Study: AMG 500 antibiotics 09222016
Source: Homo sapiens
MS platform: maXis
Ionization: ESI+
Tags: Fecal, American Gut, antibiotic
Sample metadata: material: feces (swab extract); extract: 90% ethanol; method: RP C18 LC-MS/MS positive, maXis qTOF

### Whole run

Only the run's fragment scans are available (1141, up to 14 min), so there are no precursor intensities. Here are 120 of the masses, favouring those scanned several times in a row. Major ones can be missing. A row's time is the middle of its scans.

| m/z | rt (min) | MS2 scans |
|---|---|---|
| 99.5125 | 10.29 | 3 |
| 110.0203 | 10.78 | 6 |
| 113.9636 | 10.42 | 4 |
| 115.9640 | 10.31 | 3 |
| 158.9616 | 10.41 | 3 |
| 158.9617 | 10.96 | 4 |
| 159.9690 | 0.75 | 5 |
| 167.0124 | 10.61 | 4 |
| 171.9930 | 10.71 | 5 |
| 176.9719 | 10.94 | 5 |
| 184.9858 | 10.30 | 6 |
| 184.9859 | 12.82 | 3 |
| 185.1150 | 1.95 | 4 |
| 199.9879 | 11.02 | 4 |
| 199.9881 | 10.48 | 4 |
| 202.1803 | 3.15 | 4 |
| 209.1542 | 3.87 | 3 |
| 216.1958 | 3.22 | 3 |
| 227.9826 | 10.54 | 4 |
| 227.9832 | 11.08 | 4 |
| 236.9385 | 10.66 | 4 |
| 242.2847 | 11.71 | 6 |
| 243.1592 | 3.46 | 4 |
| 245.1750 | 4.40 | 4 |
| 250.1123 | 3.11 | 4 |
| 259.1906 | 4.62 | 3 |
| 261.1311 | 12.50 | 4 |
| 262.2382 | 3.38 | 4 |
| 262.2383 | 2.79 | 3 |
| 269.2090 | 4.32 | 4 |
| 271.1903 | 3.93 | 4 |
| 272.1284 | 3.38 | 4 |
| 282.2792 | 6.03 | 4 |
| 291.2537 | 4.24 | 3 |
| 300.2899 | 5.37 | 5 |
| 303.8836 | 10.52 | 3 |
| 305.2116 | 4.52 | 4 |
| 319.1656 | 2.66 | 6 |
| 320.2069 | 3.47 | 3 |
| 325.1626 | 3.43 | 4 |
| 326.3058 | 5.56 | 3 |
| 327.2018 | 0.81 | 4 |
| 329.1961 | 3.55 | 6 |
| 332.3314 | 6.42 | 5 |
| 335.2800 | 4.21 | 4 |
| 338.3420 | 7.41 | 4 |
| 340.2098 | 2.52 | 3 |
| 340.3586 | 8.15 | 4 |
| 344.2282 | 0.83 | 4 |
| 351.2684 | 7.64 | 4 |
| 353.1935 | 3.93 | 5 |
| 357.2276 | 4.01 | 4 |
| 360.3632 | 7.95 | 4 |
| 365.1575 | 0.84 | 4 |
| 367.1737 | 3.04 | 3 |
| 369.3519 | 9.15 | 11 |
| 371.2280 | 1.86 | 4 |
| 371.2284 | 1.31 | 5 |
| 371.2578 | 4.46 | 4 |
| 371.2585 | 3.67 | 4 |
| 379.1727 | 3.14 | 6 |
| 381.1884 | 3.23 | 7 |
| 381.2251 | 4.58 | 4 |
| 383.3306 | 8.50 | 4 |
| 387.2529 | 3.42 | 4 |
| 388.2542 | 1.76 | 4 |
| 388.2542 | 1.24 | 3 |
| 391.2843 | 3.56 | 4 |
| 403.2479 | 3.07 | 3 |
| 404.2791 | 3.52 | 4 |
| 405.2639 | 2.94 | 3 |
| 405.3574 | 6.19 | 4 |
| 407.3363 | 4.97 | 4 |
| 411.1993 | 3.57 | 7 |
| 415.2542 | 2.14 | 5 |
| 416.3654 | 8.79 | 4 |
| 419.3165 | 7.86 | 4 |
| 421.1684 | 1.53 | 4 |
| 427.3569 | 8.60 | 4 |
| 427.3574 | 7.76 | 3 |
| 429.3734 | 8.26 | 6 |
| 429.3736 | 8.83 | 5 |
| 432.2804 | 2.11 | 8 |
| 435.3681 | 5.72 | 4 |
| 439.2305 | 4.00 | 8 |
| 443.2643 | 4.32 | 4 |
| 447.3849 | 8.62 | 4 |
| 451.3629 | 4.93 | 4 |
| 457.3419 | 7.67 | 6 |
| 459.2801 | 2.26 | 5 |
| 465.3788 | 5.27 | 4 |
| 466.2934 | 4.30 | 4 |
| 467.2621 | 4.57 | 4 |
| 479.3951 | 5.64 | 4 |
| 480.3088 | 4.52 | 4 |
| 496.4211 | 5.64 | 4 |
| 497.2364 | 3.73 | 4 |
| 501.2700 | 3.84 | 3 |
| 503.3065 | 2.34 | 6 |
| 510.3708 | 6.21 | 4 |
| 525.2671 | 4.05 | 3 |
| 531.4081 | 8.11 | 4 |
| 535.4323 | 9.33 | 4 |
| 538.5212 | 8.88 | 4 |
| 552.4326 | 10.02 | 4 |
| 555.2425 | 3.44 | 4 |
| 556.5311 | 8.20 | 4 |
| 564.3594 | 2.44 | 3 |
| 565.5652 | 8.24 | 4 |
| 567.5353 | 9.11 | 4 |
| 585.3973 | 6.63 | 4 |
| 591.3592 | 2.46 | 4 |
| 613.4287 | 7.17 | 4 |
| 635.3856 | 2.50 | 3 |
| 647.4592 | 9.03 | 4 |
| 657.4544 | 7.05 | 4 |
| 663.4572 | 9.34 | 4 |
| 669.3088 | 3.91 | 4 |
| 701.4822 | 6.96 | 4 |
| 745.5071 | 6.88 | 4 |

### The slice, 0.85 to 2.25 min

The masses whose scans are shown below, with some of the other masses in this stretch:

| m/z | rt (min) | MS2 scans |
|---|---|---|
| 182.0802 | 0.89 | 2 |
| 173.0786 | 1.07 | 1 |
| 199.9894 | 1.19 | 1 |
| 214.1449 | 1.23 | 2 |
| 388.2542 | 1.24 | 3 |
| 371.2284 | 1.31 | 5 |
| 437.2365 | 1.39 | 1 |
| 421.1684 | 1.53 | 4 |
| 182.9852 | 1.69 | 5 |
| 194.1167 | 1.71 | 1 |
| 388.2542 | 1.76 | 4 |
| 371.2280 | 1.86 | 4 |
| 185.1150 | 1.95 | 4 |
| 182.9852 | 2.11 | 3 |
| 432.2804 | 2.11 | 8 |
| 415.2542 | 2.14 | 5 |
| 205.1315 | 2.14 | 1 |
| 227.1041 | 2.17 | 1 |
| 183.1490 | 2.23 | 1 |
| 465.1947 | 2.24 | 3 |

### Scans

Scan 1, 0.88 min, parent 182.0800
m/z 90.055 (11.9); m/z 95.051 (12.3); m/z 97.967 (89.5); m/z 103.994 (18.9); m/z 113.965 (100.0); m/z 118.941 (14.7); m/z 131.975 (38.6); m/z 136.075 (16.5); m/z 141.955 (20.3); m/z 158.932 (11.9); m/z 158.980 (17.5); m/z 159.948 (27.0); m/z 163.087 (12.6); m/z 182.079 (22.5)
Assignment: Ion formula probably C9H12NO3+. This scan alone may not settle the call. Some main peaks are unassigned, so the spectrum may be mixed.

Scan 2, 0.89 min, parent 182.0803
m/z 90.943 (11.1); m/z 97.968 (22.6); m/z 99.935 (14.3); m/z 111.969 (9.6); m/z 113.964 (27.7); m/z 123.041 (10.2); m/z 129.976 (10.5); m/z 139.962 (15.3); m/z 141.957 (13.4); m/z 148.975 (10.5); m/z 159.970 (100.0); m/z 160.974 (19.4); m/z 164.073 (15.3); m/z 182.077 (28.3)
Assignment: Ion formula probably C9H12NO3+. This scan alone may not settle the call. Some main peaks are unassigned, so the spectrum may be mixed.

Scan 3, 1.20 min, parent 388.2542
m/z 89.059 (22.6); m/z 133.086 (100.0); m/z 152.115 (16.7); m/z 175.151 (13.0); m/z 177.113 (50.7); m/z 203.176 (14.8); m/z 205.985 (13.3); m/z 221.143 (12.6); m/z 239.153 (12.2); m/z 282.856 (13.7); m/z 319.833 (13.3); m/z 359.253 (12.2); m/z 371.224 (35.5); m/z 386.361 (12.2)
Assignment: Likely Octaethylene glycol, OCCOCCOCCOCCOCCOCCOCCOCCO (C16H34O9, [M+NH4]+).

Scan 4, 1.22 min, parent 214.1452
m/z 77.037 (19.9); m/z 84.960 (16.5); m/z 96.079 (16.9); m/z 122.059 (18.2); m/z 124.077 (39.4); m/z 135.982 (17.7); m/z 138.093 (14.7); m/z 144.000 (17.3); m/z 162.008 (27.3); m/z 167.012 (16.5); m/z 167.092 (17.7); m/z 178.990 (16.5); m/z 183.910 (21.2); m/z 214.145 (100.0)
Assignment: Fragments with one fitting formula: 124.077 C7H10NO+.

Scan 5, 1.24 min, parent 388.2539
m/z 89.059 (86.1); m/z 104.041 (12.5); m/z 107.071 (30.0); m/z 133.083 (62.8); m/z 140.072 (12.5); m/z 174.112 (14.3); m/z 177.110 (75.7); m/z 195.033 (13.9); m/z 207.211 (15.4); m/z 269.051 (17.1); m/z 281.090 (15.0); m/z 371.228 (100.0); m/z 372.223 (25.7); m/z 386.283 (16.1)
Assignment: Ion formula probably C16H38NO9+.

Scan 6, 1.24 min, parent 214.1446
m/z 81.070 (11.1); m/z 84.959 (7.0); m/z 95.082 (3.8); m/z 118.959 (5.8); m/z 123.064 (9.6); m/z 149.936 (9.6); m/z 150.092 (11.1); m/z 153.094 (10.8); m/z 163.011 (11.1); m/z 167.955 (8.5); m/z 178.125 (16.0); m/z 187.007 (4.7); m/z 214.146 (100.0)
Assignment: Fragments with one fitting formula: 81.070 C6H9+.

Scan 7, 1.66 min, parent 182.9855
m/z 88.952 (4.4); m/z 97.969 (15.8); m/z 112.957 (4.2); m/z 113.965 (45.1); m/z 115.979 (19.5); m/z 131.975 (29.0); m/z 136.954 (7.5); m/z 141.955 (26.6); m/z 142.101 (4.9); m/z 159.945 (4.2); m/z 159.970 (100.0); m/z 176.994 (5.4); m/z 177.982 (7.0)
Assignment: Likely inorganic or metal-containing ion.

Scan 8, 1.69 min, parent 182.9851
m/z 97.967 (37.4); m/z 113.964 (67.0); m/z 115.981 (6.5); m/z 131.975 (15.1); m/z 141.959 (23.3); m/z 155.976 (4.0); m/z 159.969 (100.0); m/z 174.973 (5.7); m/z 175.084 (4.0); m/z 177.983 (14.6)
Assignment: Likely inorganic or metal-containing ion.

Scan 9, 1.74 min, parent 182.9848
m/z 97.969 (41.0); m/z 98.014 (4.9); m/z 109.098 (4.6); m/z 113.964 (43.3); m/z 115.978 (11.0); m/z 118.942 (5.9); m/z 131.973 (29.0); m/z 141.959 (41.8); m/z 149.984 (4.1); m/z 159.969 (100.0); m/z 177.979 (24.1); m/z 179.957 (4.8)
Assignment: Likely inorganic or metal-containing ion.

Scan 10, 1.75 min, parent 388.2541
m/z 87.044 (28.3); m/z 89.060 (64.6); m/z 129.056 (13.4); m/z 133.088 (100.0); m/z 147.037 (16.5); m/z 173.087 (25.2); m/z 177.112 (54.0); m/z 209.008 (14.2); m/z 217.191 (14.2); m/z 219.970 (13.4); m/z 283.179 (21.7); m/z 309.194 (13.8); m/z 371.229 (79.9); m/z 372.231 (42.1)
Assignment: Ion formula probably C16H38NO9+.
Peak formulas, by exact mass:
- 87.044: C4H7O2+
- 89.060: C4H9O2+
- 177.112: C8H17O4+
- 283.179: C15H25NO4+•
- 371.229: C16H35O9+ (loss of NH3)

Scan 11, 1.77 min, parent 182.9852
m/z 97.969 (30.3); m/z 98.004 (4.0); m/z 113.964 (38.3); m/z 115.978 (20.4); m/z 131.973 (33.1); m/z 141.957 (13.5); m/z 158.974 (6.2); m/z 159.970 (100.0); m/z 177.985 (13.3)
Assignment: Likely inorganic or metal-containing ion.

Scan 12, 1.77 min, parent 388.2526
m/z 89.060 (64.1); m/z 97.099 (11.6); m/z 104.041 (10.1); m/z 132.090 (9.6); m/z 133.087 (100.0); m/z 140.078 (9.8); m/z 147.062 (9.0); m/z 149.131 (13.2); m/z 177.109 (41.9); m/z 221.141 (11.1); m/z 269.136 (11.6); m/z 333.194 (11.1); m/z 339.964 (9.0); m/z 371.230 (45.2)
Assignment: Likely Octaethylene glycol, OCCOCCOCCOCCOCCOCCOCCOCCO (C16H34O9, [M+NH4]+).
Peak formulas, by exact mass:
- 89.060: C4H9O2+ from *CCOCCO
- 133.087: C6H13O3+ from *CCOCCOCCO
- 149.131: C11H17+
- 371.230: C16H35O9+ (loss of NH3)
Structure candidates for C16H34O9 [M+NH4]+, most likely first:
- Octaethylene glycol, OCCOCCOCCOCCOCCOCCOCCOCCO 0.82
- something else 0.18

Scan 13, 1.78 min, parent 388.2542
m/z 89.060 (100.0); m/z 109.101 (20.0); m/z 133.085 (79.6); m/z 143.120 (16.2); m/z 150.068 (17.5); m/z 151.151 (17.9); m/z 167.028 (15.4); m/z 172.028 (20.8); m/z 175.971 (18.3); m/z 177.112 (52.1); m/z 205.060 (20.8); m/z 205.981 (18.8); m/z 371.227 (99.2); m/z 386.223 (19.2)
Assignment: Likely Octaethylene glycol, OCCOCCOCCOCCOCCOCCOCCOCCO (C16H34O9, [M+NH4]+).
Peak formulas, by exact mass:
- 89.060: C4H9O2+ from *CCOCCO
- 109.101: C8H13+
- 133.085: C6H13O3+ from *CCOCCOCCO
- 150.068: C9H10O2+•
- 177.112: C8H17O4+ from *CCOCCOCCOCCO
- 371.227: C16H35O9+ (loss of NH3)
Structure candidates for C16H34O9 [M+NH4]+, most likely first:
- Octaethylene glycol, OCCOCCOCCOCCOCCOCCOCCOCCO 0.83
- something else 0.17

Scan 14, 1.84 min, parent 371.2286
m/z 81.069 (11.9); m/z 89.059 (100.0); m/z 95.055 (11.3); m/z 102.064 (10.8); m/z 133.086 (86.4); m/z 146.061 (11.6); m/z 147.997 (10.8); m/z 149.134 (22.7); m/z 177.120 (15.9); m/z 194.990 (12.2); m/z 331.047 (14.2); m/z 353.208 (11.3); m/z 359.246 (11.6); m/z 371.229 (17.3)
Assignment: Ion formula probably C16H35O9+. This scan alone may not settle the call.
Peak formulas, by exact mass:
- 81.069: C6H9+
- 89.059: C4H9O2+
- 133.086: C6H13O3+
- 371.229: precursor

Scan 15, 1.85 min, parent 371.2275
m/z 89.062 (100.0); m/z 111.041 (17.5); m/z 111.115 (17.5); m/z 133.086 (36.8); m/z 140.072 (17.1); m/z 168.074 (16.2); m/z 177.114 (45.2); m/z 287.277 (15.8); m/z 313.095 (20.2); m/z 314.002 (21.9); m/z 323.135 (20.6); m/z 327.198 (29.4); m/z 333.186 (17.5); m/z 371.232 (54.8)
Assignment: Fragments with one fitting formula: 133.086 C6H13O3+. Often a marker: 133.086 (polyethylene glycol unit); isomers are possible.

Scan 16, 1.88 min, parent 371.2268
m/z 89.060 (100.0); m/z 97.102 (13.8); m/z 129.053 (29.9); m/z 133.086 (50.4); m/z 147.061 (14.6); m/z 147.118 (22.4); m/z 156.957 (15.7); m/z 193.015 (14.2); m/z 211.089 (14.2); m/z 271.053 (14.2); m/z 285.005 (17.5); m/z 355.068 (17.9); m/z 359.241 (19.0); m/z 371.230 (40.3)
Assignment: Ion formula probably C16H35O9+. This scan alone may not settle the call.

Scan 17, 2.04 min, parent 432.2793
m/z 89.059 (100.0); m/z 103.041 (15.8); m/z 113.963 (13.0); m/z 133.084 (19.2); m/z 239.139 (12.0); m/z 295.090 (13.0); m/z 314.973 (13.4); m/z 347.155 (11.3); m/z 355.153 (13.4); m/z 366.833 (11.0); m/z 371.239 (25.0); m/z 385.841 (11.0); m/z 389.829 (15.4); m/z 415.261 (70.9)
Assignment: Ion formula probably C18H42NO10+. This scan alone may not settle the call. Some main peaks are unassigned, so the spectrum may be mixed.

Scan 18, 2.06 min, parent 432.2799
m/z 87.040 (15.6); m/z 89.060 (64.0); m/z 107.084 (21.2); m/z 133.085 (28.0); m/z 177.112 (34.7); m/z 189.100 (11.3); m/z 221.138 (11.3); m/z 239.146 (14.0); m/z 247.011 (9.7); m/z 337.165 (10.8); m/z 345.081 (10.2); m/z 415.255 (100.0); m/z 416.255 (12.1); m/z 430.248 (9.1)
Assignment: Ion formula probably C18H42NO10+. This scan alone may not settle the call.
Peak formulas, by exact mass:
- 89.060: C4H9O2+
- 133.085: C6H13O3+
- 177.112: C8H17O4+
- 221.138: C10H21O5+
- 415.255: C18H39O10+ (loss of NH3)

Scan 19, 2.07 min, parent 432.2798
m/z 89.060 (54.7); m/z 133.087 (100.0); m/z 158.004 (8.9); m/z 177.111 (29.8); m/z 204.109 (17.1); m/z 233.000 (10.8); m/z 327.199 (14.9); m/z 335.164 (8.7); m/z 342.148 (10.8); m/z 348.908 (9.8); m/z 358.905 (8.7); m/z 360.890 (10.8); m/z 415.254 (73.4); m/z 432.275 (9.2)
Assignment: Ion formula probably C18H42NO10+.
Peak formulas, by exact mass:
- 89.060: C4H9O2+
- 133.087: C6H13O3+
- 327.199: C14H31O8+ (loss of C4H11NO2)
- 415.254: C18H39O10+ (loss of NH3)

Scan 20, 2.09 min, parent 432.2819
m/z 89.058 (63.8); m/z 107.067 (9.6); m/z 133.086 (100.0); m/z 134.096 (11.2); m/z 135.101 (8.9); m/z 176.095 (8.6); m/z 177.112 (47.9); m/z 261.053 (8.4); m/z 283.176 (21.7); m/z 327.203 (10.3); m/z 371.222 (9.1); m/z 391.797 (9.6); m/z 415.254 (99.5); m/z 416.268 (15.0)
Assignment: Likely Nonaethylene glycol, OCCOCCOCCOCCOCCOCCOCCOCCOCCO (C18H38O10, [M+NH4]+).
Peak formulas, by exact mass:
- 133.086: C6H13O3+ from *CCOCCOCCO
- 135.101: C6H15O3+ from *CCOCCOCCO
- 177.112: C8H17O4+ from *CCOCCOCCOCCO
- 283.176: C12H27O7+ from *OCCOCCOCCOCCOCCOCCO
- 327.203: C14H31O8+ from *OCCOCCOCCOCCOCCOCCOCCO
- 415.254: C18H39O10+ (loss of NH3)
Structure candidates for C18H38O10 [M+NH4]+, most likely first:
- Nonaethylene glycol, OCCOCCOCCOCCOCCOCCOCCOCCOCCO 0.80
- something else 0.20

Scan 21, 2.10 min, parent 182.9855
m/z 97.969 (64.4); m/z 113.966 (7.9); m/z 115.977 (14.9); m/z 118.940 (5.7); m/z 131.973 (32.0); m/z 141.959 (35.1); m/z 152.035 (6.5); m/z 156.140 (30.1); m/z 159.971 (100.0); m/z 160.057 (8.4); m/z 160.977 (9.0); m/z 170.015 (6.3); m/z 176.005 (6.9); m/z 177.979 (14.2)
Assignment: Likely inorganic or metal-containing ion.

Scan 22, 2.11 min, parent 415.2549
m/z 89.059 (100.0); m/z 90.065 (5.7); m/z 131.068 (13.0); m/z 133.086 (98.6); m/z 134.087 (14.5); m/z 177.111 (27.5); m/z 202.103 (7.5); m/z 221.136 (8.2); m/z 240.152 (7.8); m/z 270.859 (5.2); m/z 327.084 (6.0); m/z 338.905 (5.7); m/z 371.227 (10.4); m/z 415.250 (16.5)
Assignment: Elutes with scan 20, and together they fit one molecule, C18H38O10, as [M+NH4]+ there and [M+H]+ here. Likely Nonaethylene glycol, OCCOCCOCCOCCOCCOCCOCCOCCOCCO (C18H38O10, [M+H]+). This scan alone may not settle the call.
Peak formulas, by exact mass:
- 89.059: C4H9O2+ from *CCOCCO
- 133.086: C6H13O3+ from *CCOCCOCCO
- 177.111: C8H17O4+ from *CCOCCOCCOCCO
- 371.227: C16H35O9+ (loss of C2H4O)
- 415.250: precursor
Structure candidates for C18H38O10 [M+H]+, most likely first:
- Nonaethylene glycol, OCCOCCOCCOCCOCCOCCOCCOCCOCCO 0.90
- something else 0.10

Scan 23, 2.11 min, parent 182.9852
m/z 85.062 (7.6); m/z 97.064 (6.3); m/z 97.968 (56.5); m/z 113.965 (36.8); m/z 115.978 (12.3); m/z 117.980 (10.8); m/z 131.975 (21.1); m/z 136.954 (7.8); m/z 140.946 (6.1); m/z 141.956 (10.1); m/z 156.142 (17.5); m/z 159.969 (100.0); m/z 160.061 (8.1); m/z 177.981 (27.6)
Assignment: Likely inorganic or metal-containing ion.

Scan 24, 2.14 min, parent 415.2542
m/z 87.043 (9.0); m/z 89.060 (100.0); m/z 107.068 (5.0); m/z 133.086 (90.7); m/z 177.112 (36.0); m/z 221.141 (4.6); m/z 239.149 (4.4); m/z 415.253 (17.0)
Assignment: Elutes with scan 20, and together they fit one molecule, C18H38O10, as [M+NH4]+ there and [M+H]+ here. [M+H]+ of C18H38O10. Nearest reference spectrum Nonaethylene glycol, OCCOCCOCCOCCOCCOCCOCCOCCOCCO; the fit is partial, so an isomer is as likely.
Peak formulas, by exact mass:
- 87.043: C4H7O2+
- 89.060: C4H9O2+
- 133.086: C6H13O3+
- 177.112: C8H17O4+
- 239.149: C10H23O6+ (loss of C8H16O4)
- 415.253: precursor

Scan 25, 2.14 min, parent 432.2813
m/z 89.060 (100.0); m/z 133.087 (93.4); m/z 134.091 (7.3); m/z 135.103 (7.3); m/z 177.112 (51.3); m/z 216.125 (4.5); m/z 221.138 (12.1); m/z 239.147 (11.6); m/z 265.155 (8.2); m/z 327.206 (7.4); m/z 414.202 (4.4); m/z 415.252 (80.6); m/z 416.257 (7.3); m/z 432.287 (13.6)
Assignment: Ion formula probably C18H42NO10+. This scan alone may not settle the call.
Peak formulas, by exact mass:
- 89.060: C4H9O2+
- 135.103: C6H15O3+
- 177.112: C8H17O4+
- 221.138: C10H21O5+
- 415.252: C18H39O10+ (loss of NH3)

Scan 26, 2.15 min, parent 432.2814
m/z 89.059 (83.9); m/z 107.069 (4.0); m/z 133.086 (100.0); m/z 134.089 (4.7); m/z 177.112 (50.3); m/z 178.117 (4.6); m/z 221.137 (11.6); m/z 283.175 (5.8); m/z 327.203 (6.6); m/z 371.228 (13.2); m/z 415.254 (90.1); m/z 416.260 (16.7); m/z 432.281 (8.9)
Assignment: Likely Nonaethylene glycol, OCCOCCOCCOCCOCCOCCOCCOCCOCCO (C18H38O10, [M+NH4]+). Likely class: Organooxygen compounds.
Peak formulas, by exact mass:
- 89.059: C4H9O2+ from *CCOCCO
- 107.069: C4H11O3+ from *OCCOCCO
- 133.086: C6H13O3+ from *CCOCCOCCO
- 177.112: C8H17O4+ from *CCOCCOCCOCCO
- 221.137: C10H21O5+ from *CCOCCOCCOCCOCCO
- 283.175: C12H27O7+ from *OCCOCCOCCOCCOCCOCCO
- 371.228: C16H35O9+ from *OCCOCCOCCOCCOCCOCCOCCOCCO
- 415.254: C18H39O10+ (loss of NH3)
- 432.281: precursor
Structure candidates for C18H38O10 [M+NH4]+, most likely first:
- Nonaethylene glycol, OCCOCCOCCOCCOCCOCCOCCOCCOCCO 0.85
- something else 0.15

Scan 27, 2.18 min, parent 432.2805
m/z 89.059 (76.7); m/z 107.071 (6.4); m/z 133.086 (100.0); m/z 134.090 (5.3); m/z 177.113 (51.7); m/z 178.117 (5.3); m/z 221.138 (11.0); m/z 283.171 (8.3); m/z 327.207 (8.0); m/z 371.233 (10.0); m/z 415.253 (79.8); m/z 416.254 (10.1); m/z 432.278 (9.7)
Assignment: Likely Nonaethylene glycol, OCCOCCOCCOCCOCCOCCOCCOCCOCCO (C18H38O10, [M+NH4]+).
Peak formulas, by exact mass:
- 89.059: C4H9O2+ from *CCOCCO
- 107.071: C4H11O3+ from *OCCOCCO
- 133.086: C6H13O3+ from *CCOCCOCCO
- 177.113: C8H17O4+ from *CCOCCOCCOCCO
- 221.138: C10H21O5+ from *CCOCCOCCOCCOCCO
- 415.253: C18H39O10+ (loss of NH3)
- 432.278: precursor
Structure candidates for C18H38O10 [M+NH4]+, most likely first:
- Nonaethylene glycol, OCCOCCOCCOCCOCCOCCOCCOCCOCCO 0.85
- something else 0.15

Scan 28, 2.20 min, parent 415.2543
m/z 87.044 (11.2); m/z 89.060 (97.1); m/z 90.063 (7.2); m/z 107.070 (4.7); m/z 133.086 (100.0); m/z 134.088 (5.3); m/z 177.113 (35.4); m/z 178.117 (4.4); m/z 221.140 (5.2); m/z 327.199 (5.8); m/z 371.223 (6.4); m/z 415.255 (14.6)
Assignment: Appears at about the same time as scan 20, and together they fit one molecule, C18H38O10, as [M+NH4]+ there and [M+H]+ here. The ion is then C18H39O10+.
Peak formulas, by exact mass:
- 87.044: C4H7O2+
- 89.060: C4H9O2+
- 107.070: C4H11O3+
- 133.086: C6H13O3+
- 177.113: C8H17O4+
- 327.199: C14H31O8+ (loss of C4H8O2)
- 415.255: precursor

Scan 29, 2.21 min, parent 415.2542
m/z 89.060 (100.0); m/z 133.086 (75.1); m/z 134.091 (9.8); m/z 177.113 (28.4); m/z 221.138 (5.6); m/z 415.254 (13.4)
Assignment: Elutes with scan 20, and the two masses fit one molecule, C18H38O10, as [M+NH4]+ there and [M+H]+ here. So this ion is probably C18H39O10+.
Peak formulas, by exact mass:
- 89.060: C4H9O2+
- 133.086: C6H13O3+
- 177.113: C8H17O4+
- 221.138: C10H21O5+ (loss of C8H18O5)
- 415.254: precursor

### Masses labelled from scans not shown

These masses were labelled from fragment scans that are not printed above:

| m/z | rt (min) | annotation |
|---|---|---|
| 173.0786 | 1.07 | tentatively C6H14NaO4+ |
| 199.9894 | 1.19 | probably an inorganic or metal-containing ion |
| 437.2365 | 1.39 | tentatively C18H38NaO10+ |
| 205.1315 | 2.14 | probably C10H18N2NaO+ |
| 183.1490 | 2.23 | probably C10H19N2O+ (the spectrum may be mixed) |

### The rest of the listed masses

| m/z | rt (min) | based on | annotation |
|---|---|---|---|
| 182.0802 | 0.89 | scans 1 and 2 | tentatively C9H12NO3+ (the spectrum may be mixed) |
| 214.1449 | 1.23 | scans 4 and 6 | unassigned |
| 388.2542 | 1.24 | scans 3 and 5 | likely Octaethylene glycol, C16H34O9 [M+NH4]+, usually a lab contaminant |
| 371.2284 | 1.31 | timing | probably [M+H]+ of the molecule that gives 388.2542 (likely Octaethylene glycol), usually a lab contaminant |
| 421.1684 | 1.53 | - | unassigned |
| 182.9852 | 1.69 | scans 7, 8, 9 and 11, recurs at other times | probably an inorganic or metal-containing ion (perhaps background, or a peak's tail) |
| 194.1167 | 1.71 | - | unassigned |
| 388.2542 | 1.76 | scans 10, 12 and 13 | likely Octaethylene glycol, C16H34O9 [M+NH4]+, usually a lab contaminant |
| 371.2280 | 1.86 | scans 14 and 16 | tentatively C16H35O9+, in a PEG-type series, so probably a contaminant |
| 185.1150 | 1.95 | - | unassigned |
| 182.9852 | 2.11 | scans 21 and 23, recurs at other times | probably an inorganic or metal-containing ion (perhaps background, or a peak's tail) |
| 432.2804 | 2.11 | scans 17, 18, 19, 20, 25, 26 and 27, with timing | probably [M+NH4]+ of the molecule that gives 415.2542 (likely Nonaethylene glycol), usually a lab contaminant |
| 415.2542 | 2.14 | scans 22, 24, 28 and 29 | likely Nonaethylene glycol, C18H38O10 [M+H]+, usually a lab contaminant |
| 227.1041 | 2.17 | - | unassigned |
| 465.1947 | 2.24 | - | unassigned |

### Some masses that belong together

- At 1.24 min, 2 masses probably come from one molecule, likely Octaethylene glycol (C16H34O9), usually a lab contaminant: 388.2542 [M+NH4]+ and 371.2284 [M+H]+.
- At 2.14 min, 2 masses probably come from one molecule, likely Nonaethylene glycol (C18H38O10), usually a lab contaminant: 415.2542 [M+H]+ and 432.2804 [M+NH4]+.